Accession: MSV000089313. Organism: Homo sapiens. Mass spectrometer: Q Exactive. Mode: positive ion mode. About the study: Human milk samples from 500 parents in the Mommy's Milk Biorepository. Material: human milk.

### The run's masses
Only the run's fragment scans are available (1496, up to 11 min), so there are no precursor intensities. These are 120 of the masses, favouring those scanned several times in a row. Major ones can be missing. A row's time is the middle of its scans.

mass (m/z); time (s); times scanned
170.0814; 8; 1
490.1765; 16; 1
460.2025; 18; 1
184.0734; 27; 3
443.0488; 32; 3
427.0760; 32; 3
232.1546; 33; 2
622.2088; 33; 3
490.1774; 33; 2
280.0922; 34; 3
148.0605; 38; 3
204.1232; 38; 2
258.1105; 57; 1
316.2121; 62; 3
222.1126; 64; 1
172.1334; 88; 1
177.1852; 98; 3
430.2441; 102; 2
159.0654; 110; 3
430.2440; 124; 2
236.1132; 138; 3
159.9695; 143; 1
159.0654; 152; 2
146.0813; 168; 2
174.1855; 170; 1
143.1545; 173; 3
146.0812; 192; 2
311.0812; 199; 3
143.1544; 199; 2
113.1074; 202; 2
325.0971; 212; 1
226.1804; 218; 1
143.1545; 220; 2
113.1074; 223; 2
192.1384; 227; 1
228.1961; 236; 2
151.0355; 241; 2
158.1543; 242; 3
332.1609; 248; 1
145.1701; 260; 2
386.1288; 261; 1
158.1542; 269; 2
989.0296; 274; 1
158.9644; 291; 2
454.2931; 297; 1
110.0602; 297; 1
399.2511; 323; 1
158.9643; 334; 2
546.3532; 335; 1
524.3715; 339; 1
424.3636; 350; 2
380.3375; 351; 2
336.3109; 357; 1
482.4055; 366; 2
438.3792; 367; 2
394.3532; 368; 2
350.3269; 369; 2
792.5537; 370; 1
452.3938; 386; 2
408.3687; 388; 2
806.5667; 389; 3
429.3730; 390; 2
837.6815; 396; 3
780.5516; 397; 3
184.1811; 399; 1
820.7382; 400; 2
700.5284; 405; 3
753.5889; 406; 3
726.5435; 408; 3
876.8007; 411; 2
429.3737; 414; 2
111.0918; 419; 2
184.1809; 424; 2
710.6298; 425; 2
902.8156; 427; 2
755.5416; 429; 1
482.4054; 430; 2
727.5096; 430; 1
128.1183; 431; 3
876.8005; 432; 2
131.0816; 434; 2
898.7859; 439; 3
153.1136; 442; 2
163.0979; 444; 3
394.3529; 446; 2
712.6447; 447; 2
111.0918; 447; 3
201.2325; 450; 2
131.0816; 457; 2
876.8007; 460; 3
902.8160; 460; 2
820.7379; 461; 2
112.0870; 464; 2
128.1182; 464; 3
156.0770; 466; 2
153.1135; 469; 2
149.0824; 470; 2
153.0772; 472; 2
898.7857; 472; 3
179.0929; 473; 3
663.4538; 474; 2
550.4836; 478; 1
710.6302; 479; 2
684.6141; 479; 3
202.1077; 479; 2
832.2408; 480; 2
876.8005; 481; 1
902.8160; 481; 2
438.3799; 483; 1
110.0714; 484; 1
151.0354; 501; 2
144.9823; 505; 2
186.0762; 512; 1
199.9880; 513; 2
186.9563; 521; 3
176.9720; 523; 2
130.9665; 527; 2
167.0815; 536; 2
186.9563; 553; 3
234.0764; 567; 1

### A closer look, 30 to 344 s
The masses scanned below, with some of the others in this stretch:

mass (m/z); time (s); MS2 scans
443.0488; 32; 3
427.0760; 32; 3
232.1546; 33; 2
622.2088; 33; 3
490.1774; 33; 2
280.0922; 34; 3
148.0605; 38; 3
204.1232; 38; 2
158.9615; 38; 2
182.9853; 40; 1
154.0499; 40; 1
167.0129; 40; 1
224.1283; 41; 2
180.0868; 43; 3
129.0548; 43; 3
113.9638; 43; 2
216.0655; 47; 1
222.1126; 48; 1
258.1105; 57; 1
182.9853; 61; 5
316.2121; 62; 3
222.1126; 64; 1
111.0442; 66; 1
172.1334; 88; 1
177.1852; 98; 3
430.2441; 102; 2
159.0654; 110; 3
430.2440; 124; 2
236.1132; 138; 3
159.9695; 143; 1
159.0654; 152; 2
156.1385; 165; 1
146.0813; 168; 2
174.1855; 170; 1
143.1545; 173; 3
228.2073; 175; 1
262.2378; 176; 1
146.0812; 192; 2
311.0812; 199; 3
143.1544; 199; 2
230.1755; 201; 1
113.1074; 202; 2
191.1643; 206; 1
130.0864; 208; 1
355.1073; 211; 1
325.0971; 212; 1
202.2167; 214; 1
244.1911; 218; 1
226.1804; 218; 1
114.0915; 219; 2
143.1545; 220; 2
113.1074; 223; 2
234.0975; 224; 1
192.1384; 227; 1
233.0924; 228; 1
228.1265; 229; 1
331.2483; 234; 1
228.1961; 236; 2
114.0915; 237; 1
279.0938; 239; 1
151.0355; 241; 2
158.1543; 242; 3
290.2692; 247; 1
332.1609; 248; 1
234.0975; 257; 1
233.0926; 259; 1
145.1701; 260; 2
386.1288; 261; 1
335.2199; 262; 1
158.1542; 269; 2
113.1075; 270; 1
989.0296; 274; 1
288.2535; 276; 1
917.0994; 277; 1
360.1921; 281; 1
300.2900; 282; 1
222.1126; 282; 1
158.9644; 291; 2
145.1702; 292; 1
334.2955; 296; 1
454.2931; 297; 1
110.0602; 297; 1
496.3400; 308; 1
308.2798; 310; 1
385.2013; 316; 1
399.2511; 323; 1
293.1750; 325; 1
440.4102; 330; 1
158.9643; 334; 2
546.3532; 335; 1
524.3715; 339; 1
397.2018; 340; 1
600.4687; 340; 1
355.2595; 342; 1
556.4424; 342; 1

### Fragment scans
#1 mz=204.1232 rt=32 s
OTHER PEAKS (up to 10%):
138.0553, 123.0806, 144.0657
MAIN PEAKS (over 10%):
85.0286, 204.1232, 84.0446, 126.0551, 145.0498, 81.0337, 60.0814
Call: Neutral losses: C3H9N to 145.0498. [M]+ of C9H18NO4; a weak lead is Acetylcarnitine, CC(=O)OC(CC(=O)O)C[N+](C)(C)C or something close to it. (p = 0.54)

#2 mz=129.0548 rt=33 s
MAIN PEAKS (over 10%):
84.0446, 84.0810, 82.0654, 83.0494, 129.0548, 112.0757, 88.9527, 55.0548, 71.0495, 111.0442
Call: Neutral losses: H2O to 111.0442, CH2O2 to 83.0494, C2H2O3 to 55.0548. Low-mass fragments fit 111.0442 C6H7O2+, 84.0446 C4H6NO+, 83.0494 C5H7O+, 71.0495 C4H7O+, 55.0548 C4H7+.

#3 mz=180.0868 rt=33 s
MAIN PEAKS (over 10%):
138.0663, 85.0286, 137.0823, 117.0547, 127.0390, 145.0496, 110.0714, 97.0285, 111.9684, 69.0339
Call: Neutral losses: H2O + NH3 to 145.0496. Composition C6H14NO5+; not identified further. (p = 0.98).
Possible structures (probability):
- 2-amino-6-(hydroxymethyl)oxane-3,4,5-triol, NC1OC(CO)C(O)C(O)C1O as [M+H]+: 0.40
- 1,6-anhydro-b-glucose, OC1C2COC(O2)C(O)C1O as [M+NH4]+: 0.05
- not listed: 0.55

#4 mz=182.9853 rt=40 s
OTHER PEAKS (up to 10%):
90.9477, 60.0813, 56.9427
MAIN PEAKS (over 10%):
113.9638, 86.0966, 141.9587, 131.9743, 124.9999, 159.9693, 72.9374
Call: Reads as inorganic or metal-containing ion. (p = 0.80)

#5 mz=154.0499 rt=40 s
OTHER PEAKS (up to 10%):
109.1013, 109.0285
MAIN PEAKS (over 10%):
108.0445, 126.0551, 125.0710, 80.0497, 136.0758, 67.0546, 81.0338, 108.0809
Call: Neutral losses: CO to 126.0551, CH2O2 to 108.0445, C2H2O3 to 80.0497. Ion C7H8NO3+, likely [M+H]+ of C7H7NO3; structure open. (p = 0.81)

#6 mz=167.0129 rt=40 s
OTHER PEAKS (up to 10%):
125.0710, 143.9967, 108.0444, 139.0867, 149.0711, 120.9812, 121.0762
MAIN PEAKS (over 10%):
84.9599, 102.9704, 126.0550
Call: Likely calcium adduct ion: CaC5H7N2O2+. (p = 0.65)

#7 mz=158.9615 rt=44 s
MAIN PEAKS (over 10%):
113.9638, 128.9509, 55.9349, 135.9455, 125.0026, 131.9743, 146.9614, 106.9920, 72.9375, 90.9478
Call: Reads as salt cluster ion. (p = 0.80)

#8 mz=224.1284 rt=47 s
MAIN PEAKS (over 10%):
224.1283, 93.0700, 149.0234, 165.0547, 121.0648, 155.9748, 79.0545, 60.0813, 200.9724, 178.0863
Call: Neutral losses: C2H6O to 178.0863, C3H9N to 165.0547. Composition C12H18NO3+; not identified further. This scan alone may not settle the call. (p = 0.98)

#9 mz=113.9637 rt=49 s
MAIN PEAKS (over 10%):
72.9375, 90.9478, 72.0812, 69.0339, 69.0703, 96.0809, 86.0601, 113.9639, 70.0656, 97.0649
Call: Likely iron adduct ion: FeC2H4NO+. This scan alone may not settle the call. (p = 0.95)

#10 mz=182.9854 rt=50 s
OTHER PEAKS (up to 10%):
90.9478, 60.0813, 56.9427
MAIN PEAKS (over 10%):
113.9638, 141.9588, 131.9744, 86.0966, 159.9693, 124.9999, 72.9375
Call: Reads as inorganic or metal-containing ion. (p = 0.80)

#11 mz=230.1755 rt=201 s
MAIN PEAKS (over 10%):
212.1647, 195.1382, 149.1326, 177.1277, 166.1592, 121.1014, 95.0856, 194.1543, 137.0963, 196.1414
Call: Composition C12H24NO3+; not identified further. (p = 1.00)

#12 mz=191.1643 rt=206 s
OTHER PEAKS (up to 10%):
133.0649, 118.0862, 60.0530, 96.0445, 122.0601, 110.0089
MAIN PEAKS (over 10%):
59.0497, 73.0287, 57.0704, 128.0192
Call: Ion C10H23O3+, likely [M+H]+ of C10H22O3; structure open. (p = 0.97). Class: Organooxygen compounds.
Possible structures for C10H22O3 [M+H]+ (probability):
- 1-(1-butoxypropan-2-yloxy)propan-2-ol, CCCCOCC(C)OCC(C)O: 0.22
- 2-(2-butoxypropoxy)propan-1-ol, CCCCOC(C)COC(C)CO: 0.06
- 3-(3-butoxypropoxy)propan-1-ol, CCCCOCCCOCCCO (in silico): 0.04
- not listed: 0.68

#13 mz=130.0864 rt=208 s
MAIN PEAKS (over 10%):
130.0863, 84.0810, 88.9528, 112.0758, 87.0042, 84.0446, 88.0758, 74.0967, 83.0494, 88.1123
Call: Composition C6H12NO2+; not identified further. Possibly formed in the source. (p = 0.97)

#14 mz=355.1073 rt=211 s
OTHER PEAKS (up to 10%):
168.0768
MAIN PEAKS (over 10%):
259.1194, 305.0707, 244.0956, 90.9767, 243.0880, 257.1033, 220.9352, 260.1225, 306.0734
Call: Ion C14H19N4O5S+, likely [M+H]+ of C14H18N4O5S; structure open. (p = 0.94)

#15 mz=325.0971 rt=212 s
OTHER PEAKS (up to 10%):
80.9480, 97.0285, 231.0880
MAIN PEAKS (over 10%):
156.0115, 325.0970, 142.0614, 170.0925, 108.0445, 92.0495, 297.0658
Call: Ion C13H17N4O4S+, likely [M+H]+ of C13H16N4O4S; structure open. (p = 0.97). Class: Benzene and substituted derivatives.
Possible structures for C13H16N4O4S [M+H]+ (probability):
- CCOc1nc(NS(=O)(=O)c2ccc(N)cc2)cc(OC)n1 (in silico): 0.09
- CCOc1cc(NS(=O)(=O)c2ccc(N)cc2)nc(OC)n1 (in silico): 0.05
- CCOc1cc(OC)nc(NS(=O)(=O)c2ccc(N)cc2)n1 (in silico): 0.03
- not listed: 0.83

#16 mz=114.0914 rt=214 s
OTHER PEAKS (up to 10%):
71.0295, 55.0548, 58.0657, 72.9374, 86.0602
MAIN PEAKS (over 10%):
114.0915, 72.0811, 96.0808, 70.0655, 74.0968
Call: Composition C6H12NO+; not identified further. (p = 1.00)

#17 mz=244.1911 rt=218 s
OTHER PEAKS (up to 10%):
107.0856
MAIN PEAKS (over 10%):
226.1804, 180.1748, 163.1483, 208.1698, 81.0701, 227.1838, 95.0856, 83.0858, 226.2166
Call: Ion C13H26NO3+, likely [M+H]+ of C13H25NO3; structure open. (p = 0.98).
Possible structures for C13H25NO3 [M+H]+ (probability):
- 13-amino-13-oxotridecanoic acid, NC(=O)CCCCCCCCCCCC(=O)O (in silico): 0.21
- not listed: 0.79

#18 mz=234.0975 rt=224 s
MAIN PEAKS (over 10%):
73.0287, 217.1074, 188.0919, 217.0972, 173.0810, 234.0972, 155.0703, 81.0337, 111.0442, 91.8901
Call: Composition C9H16NO6+; not identified further. (p = 0.97).
Possible structures for C9H15NO6 [M+H]+ (probability):
- 2-[bis(2-formyloxyethyl)amino]ethyl formate, O=COCCN(CCOC=O)CCOC=O: 0.16
- 2-[(1-carboxy-2-methylpropyl)amino]butanedioic acid, CC(C)C(NC(CC(=O)O)C(=O)O)C(=O)O: 0.04
- 2-[[(1S)-1-carboxyethyl]amino]hexanedioic acid, CC(NC(CCCC(=O)O)C(=O)O)C(=O)O: 0.03
- not listed: 0.77

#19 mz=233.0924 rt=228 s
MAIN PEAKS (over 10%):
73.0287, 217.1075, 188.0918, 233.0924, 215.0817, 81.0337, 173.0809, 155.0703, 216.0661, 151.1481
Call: Composition C12H13N2O3+; not identified further. (p = 0.94)

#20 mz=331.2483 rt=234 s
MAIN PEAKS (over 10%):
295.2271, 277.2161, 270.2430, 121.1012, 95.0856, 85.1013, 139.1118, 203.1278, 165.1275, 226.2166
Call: Ion C18H35O5+, likely [M+H]+ of C18H34O5; structure open. (p = 0.93)

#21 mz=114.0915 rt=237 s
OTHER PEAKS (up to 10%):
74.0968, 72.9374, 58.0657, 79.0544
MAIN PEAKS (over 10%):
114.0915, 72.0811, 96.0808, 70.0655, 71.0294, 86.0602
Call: Composition C6H12NO+; not identified further. (p = 1.00)

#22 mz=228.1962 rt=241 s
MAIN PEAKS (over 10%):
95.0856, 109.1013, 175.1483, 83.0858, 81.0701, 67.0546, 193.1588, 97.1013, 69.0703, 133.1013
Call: Composition C13H26NO2+; not identified further. (p = 1.00) Class: Fatty Acyls.

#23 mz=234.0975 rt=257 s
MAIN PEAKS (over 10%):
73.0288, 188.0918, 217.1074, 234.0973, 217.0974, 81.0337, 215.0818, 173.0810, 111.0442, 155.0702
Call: Composition C9H16NO6+; not identified further. (p = 0.97).
Possible structures for C9H15NO6 [M+H]+ (probability):
- 2-[bis(2-formyloxyethyl)amino]ethyl formate, O=COCCN(CCOC=O)CCOC=O: 0.16
- 2-[(1-carboxy-2-methylpropyl)amino]butanedioic acid, CC(C)C(NC(CC(=O)O)C(=O)O)C(=O)O: 0.04
- 2-[[(1S)-1-carboxyethyl]amino]hexanedioic acid, CC(NC(CCCC(=O)O)C(=O)O)C(=O)O: 0.03
- not listed: 0.77

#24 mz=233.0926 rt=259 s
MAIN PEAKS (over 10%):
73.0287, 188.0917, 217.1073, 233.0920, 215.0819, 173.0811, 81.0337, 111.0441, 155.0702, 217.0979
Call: Composition C12H13N2O3+; not identified further. (p = 0.94)

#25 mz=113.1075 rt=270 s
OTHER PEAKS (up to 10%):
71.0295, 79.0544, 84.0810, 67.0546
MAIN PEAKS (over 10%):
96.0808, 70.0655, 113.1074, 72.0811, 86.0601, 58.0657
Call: Composition C6H13N2+; not identified further. (p = 1.00)

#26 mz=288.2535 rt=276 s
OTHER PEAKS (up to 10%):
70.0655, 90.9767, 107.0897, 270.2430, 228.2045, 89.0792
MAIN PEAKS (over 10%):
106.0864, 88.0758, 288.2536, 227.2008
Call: [M+H]+, C16H33NO3, CCCCCCCCCCCC(=O)N(CCO)CCO, Lauryl diethanolamide [level 2] Branching and double-bond position are not determined by this spectrum.

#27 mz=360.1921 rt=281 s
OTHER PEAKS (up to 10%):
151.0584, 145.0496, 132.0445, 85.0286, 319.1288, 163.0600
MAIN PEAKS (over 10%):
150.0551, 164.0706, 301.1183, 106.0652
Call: Ion C19H26N3O4+, likely [M+NH4]+ of C19H22N2O4; structure open. (p = 0.98). Class: Benzene and substituted derivatives.
Possible structures for C19H22N2O4 [M+NH4]+ (probability):
- COC(=O)Nc1ccc(Cc2ccc(NC(=O)OC(C)C)cc2)cc1 (in silico): 0.21
- CCCOC(=O)Nc1ccc(Cc2ccc(NC(=O)OC)cc2)cc1: 0.05
- not listed: 0.74

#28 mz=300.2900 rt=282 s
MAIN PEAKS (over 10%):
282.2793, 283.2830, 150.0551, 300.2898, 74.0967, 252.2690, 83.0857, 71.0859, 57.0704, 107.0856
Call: Ion C18H38NO2+, likely [M+H]+ of C18H37NO2; structure open. (p = 1.00)

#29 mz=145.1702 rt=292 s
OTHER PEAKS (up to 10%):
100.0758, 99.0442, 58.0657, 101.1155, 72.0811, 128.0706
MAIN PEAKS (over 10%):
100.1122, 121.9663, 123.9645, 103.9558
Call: Ion C8H21N2+, likely [M+H]+ of C8H20N2; structure open. (p = 0.91). Class: Organonitrogen compounds.
Possible structures for C8H20N2 [M+H]+ (probability):
- N,N'-diethylbutane-1,4-diamine, CCNCCCCNCC: 0.32
- not listed: 0.68

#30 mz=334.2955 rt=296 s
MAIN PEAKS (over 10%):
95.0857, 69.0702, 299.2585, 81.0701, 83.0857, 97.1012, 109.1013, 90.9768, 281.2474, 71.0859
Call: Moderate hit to 9,10-Dihydroxystearic acid, CCCCCCCCC(O)C(O)CCCCCCCC(=O)O; C18H36O4 as [M+NH4]+. The formula is firmer than the structure. Lipid shorthand: FA 18:0;O2. The spectrum does not place double bonds or branches. Class: Lipids and lipid-like molecules > Fatty Acyls.

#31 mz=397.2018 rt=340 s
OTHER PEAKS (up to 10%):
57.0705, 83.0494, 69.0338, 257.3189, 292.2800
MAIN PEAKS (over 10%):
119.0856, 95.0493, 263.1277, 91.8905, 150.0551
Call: Ion formula probably C24H29O5+. Another ion of the same compound would help confirm this. (p = 0.61)

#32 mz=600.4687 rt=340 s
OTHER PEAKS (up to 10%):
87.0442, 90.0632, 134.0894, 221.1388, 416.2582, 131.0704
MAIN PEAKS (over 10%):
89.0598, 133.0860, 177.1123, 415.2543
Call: Likely Polidocanol, CCCCCCCCCCCCOCCOCCOCCOCCOCCOCCOCCOCCOCCO or a close isomer (C30H62O10, [M+NH4]+). (p = 0.86)

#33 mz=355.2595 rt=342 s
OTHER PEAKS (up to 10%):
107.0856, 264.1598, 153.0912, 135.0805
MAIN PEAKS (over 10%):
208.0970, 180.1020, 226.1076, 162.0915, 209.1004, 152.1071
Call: Ion C19H35N2O4+, likely [M+NH4]+ of C19H31NO4; structure open. Some main peaks are unassigned, so the spectrum may be mixed.

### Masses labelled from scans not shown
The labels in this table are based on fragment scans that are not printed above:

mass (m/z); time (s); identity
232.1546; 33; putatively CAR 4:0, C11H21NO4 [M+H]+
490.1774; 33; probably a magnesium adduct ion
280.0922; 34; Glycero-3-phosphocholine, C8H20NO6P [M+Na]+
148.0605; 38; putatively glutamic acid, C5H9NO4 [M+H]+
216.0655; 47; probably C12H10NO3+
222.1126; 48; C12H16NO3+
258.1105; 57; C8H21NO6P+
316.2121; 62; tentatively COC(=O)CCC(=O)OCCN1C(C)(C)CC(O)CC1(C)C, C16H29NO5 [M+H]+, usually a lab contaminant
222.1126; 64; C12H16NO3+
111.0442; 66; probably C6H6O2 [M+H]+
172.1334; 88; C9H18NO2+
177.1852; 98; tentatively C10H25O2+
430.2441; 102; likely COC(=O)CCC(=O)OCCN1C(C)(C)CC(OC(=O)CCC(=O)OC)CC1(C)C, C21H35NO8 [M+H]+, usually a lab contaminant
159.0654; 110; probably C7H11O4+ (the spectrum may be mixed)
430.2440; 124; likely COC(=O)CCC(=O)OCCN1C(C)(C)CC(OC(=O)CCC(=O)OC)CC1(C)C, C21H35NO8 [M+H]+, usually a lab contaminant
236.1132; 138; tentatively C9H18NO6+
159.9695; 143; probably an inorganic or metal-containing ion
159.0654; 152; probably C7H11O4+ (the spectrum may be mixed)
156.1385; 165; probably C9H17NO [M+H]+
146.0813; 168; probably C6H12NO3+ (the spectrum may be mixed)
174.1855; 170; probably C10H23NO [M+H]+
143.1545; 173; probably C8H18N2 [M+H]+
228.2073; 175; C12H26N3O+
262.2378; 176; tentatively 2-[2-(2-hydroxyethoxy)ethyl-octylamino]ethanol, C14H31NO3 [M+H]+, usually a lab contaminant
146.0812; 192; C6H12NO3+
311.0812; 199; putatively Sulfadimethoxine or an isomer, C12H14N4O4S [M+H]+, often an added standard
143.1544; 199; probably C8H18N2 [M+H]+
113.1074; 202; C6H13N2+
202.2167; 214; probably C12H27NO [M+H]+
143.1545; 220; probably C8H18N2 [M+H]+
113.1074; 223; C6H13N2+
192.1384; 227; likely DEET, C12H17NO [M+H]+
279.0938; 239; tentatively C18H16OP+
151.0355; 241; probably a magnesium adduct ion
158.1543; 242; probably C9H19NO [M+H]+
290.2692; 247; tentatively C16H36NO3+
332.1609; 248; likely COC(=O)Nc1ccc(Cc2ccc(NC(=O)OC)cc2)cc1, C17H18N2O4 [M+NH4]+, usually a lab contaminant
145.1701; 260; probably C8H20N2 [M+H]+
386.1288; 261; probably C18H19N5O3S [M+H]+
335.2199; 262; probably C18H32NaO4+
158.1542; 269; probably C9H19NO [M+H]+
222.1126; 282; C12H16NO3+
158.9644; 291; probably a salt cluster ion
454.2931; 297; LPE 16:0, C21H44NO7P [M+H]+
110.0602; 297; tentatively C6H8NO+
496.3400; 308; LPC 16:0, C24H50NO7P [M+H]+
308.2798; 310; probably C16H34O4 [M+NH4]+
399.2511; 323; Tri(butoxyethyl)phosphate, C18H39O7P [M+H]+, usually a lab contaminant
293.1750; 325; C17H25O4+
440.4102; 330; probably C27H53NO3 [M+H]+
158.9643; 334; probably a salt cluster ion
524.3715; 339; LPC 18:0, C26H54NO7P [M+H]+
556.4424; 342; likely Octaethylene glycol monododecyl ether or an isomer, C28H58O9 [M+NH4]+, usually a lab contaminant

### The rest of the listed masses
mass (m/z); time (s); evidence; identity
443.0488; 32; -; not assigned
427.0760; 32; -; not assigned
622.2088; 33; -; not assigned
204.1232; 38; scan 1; tentatively Acetylcarnitine or an isomer, C9H18NO4 [M]+
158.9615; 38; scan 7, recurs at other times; probably a salt cluster ion (perhaps background, or a peak's tail)
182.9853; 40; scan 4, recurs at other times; probably an inorganic or metal-containing ion (perhaps background, or a peak's tail)
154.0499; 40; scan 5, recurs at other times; probably C7H7NO3 [M+H]+ (perhaps background, or a peak's tail)
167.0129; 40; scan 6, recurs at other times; probably a calcium adduct ion (perhaps background, or a peak's tail)
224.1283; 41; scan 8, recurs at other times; probably C12H18NO3+ (perhaps background, or a peak's tail)
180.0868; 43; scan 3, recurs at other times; C6H14NO5+ (perhaps background, or a peak's tail)
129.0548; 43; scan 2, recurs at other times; not assigned (perhaps background, or a peak's tail)
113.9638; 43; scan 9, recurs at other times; probably an iron adduct ion (perhaps background, or a peak's tail)
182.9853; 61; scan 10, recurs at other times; probably an inorganic or metal-containing ion (perhaps background, or a peak's tail)
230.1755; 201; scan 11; C12H24NO3+
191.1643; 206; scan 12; probably C10H22O3 [M+H]+
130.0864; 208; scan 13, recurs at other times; C6H12NO2+ (perhaps background, or a peak's tail)
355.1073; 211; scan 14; probably C14H18N4O5S [M+H]+
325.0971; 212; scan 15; probably C13H16N4O4S [M+H]+
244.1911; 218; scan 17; probably C13H25NO3 [M+H]+
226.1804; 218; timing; probably [M+H-H2O]+ of the molecule that gives 244.1911 (C13H25NO3)
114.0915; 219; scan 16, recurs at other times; C6H12NO+ (perhaps background, or a peak's tail)
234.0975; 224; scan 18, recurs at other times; C9H16NO6+ (perhaps background, or a peak's tail)
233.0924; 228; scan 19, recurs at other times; C12H13N2O3+ (perhaps background, or a peak's tail)
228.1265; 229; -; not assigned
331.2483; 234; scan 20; probably C18H34O5 [M+H]+
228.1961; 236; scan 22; C13H26NO2+
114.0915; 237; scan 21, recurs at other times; C6H12NO+ (perhaps background, or a peak's tail)
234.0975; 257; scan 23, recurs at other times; C9H16NO6+ (perhaps background, or a peak's tail)
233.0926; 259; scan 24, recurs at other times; C12H13N2O3+ (perhaps background, or a peak's tail)
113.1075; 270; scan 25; C6H13N2+
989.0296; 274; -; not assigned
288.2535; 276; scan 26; putatively Lauryl diethanolamide or an isomer, C16H33NO3 [M+H]+, usually a lab contaminant
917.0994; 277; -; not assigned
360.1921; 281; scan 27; probably C19H22N2O4 [M+NH4]+
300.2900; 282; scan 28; probably C18H37NO2 [M+H]+
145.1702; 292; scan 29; probably C8H20N2 [M+H]+
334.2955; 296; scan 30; tentatively 9,10-Dihydroxystearic acid or an isomer, C18H36O4 [M+NH4]+
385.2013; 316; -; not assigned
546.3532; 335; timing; probably [M+Na]+ of the molecule that gives 524.3715 (LPC 18:0)
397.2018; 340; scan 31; tentatively C24H29O5+
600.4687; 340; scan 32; likely Polidocanol or an isomer, C30H62O10 [M+NH4]+, usually a lab contaminant
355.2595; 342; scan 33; probably C19H31NO4 [M+NH4]+ (the spectrum may be mixed)

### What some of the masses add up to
- At 218 s, 2 masses probably come from one molecule, C13H25NO3: 244.1911 [M+H]+ and 226.1804 [M+H-H2O]+.
- At 339 s, 2 masses probably come from one molecule, LPC 18:0 (C26H54NO7P): 524.3715 [M+H]+ and 546.3532 [M+Na]+.